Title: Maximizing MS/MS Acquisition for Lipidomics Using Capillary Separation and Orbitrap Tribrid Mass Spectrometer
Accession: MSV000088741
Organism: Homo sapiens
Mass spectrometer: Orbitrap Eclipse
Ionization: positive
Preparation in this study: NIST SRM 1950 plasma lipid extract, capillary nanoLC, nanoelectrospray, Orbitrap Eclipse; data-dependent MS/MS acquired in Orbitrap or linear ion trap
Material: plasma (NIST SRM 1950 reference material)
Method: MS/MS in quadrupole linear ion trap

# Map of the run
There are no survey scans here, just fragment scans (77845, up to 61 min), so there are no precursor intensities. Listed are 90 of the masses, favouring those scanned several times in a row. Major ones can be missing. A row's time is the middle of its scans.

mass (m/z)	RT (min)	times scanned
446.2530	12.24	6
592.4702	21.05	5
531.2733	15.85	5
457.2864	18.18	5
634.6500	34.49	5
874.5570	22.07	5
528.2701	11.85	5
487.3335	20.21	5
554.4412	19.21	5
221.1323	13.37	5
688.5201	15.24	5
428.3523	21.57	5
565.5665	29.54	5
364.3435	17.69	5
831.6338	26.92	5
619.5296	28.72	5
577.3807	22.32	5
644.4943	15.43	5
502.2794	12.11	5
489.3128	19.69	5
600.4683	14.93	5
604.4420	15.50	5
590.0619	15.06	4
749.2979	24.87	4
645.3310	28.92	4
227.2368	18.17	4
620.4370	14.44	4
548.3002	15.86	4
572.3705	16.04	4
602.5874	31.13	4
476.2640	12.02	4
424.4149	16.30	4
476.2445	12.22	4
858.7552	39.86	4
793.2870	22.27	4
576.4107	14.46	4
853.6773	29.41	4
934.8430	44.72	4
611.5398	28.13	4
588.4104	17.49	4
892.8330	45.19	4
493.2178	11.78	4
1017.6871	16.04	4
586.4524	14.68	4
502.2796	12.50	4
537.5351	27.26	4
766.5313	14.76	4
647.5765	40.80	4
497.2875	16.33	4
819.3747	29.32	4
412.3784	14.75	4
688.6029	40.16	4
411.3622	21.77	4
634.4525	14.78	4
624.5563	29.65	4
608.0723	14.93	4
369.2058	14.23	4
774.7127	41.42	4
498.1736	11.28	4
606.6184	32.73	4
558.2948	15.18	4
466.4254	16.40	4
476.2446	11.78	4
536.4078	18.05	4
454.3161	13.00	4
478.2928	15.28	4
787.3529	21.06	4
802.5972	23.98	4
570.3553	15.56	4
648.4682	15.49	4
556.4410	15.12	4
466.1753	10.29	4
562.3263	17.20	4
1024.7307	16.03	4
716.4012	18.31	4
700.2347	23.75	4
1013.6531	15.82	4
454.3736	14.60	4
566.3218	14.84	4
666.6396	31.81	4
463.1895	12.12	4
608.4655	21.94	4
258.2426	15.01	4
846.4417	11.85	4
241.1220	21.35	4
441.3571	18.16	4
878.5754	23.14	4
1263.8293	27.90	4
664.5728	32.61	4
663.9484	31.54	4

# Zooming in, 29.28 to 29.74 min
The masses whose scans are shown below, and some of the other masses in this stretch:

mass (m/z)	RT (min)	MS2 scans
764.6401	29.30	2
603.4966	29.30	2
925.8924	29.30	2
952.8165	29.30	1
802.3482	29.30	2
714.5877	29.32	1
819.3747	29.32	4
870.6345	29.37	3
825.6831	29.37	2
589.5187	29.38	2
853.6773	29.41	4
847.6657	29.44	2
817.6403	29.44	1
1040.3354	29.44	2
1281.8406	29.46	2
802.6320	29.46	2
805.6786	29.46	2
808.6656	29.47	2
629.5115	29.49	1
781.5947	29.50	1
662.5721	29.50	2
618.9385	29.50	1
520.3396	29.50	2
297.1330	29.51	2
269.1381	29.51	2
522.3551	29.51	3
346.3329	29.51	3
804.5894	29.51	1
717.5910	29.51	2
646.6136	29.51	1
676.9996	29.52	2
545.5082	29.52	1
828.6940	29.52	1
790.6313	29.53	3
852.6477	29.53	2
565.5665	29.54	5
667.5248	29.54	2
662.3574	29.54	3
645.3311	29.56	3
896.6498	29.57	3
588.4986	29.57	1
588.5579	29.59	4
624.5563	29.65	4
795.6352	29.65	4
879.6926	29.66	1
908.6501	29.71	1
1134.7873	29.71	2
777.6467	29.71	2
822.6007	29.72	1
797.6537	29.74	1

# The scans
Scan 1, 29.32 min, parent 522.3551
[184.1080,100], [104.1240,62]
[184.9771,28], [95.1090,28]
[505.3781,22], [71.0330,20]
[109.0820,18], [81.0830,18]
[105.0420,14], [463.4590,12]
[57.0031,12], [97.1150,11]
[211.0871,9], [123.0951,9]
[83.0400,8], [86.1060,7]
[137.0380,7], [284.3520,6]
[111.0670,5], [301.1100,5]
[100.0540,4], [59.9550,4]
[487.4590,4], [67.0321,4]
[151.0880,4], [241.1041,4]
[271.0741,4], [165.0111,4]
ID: Tentative composition C26H53NO7P+. This scan alone may not settle the call. Some main peaks are unassigned, so the spectrum may be mixed.

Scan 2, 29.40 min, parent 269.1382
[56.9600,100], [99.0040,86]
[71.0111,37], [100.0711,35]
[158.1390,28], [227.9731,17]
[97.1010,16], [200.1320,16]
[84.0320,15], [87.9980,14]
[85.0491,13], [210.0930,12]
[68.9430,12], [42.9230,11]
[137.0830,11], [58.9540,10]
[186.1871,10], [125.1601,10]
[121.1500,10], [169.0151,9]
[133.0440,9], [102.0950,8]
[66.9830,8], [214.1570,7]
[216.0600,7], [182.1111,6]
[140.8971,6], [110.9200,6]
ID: Not annotated.

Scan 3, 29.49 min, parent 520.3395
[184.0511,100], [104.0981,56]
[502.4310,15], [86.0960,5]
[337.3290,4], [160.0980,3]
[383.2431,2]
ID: Tentative composition C26H51NO7P+. Confidence 0.58.
Peaks:
  86.0960 C5H12N+

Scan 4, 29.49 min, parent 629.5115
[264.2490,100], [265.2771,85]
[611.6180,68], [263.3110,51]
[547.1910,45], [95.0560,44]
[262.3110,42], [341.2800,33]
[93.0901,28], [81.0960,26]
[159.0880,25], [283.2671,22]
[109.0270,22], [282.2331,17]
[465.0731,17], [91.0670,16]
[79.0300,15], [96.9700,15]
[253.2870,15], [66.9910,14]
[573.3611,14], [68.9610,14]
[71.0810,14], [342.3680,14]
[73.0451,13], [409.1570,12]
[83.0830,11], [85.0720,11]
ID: Tentative composition C38H70NaO5+. This ion alone may not settle the call.

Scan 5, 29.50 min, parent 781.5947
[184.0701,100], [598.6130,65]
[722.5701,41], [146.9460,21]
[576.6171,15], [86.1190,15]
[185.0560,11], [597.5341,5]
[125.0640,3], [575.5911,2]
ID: Tentative composition C45H83NO7P+. The selected precursor is its M+1 isotope peak.

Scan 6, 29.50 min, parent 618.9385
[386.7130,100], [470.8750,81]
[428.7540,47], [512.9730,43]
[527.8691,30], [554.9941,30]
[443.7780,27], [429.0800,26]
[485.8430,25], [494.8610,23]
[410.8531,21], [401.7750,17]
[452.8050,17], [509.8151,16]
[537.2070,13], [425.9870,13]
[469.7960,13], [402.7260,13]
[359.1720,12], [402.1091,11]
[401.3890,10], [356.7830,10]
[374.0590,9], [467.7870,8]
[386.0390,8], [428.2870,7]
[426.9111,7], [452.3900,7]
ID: Likely inorganic or metal-containing ion. Confidence 0.65.

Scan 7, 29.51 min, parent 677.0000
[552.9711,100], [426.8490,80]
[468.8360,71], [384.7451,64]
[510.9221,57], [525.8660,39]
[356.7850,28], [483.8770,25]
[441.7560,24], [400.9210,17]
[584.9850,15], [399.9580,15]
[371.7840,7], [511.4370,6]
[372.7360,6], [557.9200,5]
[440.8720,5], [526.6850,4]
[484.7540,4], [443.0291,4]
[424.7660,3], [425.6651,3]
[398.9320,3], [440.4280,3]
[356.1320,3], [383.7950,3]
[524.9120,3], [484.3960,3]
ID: Likely inorganic or metal-containing ion. Confidence 0.65.

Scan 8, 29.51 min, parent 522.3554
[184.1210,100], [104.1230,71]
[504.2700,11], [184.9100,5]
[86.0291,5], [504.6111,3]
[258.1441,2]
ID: The ion is C26H53NO7P+. This scan alone may not settle the call. Some main peaks are unassigned, so the spectrum may be mixed.

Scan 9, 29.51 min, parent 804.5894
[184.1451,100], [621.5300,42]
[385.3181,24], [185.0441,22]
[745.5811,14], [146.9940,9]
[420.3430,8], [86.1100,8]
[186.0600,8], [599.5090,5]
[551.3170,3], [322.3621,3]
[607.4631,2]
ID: Tentative composition C47H83NO7P+. Confidence 0.88. Class: Glycerophospholipids. This scan alone may not settle the call.

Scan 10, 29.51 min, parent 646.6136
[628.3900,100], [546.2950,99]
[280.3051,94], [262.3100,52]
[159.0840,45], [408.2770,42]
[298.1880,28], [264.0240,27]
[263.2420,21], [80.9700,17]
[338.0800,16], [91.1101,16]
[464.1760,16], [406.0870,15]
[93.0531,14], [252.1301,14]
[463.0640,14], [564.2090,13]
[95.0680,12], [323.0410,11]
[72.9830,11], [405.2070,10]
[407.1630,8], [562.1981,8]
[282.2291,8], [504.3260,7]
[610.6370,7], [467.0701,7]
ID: Tentative composition C42H80NO3+. Some main peaks are unassigned, so the spectrum may be mixed.

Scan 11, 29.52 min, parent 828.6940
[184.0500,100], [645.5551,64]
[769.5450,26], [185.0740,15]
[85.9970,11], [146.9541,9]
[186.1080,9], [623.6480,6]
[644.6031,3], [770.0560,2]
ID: Likely the lipid SM 42:3;O2 (C47H91N2O6P, [M+NH4]+). This ion alone may not settle the call. Confidence 0.72.
Peaks:
  184.0500 C10H6N3O+
  623.6480 C45H83+
  645.5551 C38H78O5P+ loss of C9H17N3O

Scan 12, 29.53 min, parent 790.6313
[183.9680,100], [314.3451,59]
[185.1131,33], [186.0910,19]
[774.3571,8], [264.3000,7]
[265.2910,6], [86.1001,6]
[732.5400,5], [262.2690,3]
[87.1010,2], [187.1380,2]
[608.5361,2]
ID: Tentative composition C44H89NO8P+. Some main peaks are unassigned, so the spectrum may be mixed.

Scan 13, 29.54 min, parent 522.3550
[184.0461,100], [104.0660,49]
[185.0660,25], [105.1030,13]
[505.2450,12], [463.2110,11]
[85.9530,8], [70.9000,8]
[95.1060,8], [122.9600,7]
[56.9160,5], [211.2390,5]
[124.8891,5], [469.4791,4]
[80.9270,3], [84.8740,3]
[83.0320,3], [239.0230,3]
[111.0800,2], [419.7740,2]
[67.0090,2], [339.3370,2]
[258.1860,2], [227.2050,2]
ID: The ion is C26H53NO7P+. This scan alone may not settle the call.

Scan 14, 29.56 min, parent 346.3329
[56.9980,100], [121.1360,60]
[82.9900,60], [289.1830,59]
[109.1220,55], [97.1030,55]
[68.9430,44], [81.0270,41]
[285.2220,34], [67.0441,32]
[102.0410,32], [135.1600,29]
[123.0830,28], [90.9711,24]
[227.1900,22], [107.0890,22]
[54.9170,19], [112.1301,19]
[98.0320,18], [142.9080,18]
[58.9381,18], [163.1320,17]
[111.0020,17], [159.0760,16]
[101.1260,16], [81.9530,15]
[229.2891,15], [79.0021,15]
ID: Unassigned.

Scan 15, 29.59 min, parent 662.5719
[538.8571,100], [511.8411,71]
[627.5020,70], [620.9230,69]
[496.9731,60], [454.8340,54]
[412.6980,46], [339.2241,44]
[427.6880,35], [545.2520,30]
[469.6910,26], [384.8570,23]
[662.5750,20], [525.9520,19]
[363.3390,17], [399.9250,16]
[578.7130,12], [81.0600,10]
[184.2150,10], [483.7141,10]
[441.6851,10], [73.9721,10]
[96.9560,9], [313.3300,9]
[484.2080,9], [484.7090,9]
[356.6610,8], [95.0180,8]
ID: Tentative composition C41H76NO5+. This scan alone may not settle the call. Some main peaks are unassigned, so the spectrum may be mixed.

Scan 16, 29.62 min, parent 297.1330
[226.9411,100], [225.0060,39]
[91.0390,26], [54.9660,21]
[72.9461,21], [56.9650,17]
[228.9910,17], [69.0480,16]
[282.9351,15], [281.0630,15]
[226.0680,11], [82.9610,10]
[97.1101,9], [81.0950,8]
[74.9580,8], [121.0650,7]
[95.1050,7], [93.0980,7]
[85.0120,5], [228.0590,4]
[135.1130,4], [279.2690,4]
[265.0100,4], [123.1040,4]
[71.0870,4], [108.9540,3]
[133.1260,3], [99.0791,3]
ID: No confident match or formula.

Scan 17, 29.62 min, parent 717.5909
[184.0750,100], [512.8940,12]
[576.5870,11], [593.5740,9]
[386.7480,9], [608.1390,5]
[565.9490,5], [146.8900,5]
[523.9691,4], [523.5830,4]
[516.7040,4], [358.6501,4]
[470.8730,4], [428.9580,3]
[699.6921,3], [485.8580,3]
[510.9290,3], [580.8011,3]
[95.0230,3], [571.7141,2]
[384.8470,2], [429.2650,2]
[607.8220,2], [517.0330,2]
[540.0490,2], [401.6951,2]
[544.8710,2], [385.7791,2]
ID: Likely formula C40H81N2O6P ([M+H]+, ion C40H82N2O6P+). Confidence 0.94.
Peaks:
  184.0750 C12H10NO+

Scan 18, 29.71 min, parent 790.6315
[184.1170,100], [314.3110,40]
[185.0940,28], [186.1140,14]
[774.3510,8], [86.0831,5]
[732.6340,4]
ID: Tentative composition C44H89NO8P+. Some main peaks are unassigned, so the spectrum may be mixed.

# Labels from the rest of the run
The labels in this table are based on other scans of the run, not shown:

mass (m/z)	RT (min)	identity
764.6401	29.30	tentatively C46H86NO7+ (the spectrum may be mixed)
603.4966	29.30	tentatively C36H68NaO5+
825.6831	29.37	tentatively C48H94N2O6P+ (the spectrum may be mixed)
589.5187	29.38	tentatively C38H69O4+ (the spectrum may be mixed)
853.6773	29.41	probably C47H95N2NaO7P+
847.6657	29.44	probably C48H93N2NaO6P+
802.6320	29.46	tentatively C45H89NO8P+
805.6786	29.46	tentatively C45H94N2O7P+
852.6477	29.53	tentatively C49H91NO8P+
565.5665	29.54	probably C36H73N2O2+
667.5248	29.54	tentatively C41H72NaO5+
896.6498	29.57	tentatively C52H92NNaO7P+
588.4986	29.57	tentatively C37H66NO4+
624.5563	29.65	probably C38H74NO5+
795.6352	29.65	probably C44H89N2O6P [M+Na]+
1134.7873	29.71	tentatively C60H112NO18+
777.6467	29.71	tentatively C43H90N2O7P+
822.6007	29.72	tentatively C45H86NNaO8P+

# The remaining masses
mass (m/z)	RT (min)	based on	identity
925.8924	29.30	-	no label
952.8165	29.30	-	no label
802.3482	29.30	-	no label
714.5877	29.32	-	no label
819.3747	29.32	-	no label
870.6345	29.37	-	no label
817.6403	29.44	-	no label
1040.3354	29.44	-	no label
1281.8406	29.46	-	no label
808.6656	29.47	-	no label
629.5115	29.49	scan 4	tentatively C38H70NaO5+
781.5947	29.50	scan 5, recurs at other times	perhaps an isotope peak of C45H83NO7P+ (perhaps background, or a peak's tail)
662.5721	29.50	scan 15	tentatively C41H76NO5+ (the spectrum may be mixed)
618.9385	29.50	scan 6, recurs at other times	probably an inorganic or metal-containing ion (perhaps background, or a peak's tail)
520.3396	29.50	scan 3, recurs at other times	tentatively C26H51NO7P+ (perhaps background, or a peak's tail)
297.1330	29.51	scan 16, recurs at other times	no label (perhaps background, or a peak's tail)
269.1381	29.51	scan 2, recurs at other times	no label (perhaps background, or a peak's tail)
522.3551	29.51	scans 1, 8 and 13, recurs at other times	tentatively C26H53NO7P+ (the spectrum may be mixed) (perhaps background, or a peak's tail)
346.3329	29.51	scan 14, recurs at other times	no label (perhaps background, or a peak's tail)
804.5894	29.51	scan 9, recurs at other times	tentatively C47H83NO7P+ (perhaps background, or a peak's tail)
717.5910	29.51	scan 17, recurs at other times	probably C40H81N2O6P [M+H]+ (perhaps background, or a peak's tail)
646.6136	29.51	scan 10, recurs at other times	tentatively C42H80NO3+ (the spectrum may be mixed) (perhaps background, or a peak's tail)
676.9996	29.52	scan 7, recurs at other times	probably an inorganic or metal-containing ion (perhaps background, or a peak's tail)
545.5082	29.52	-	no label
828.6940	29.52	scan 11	likely SM 42:3;O2, C47H91N2O6P [M+NH4]+
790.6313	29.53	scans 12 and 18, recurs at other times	tentatively C44H89NO8P+ (the spectrum may be mixed) (perhaps background, or a peak's tail)
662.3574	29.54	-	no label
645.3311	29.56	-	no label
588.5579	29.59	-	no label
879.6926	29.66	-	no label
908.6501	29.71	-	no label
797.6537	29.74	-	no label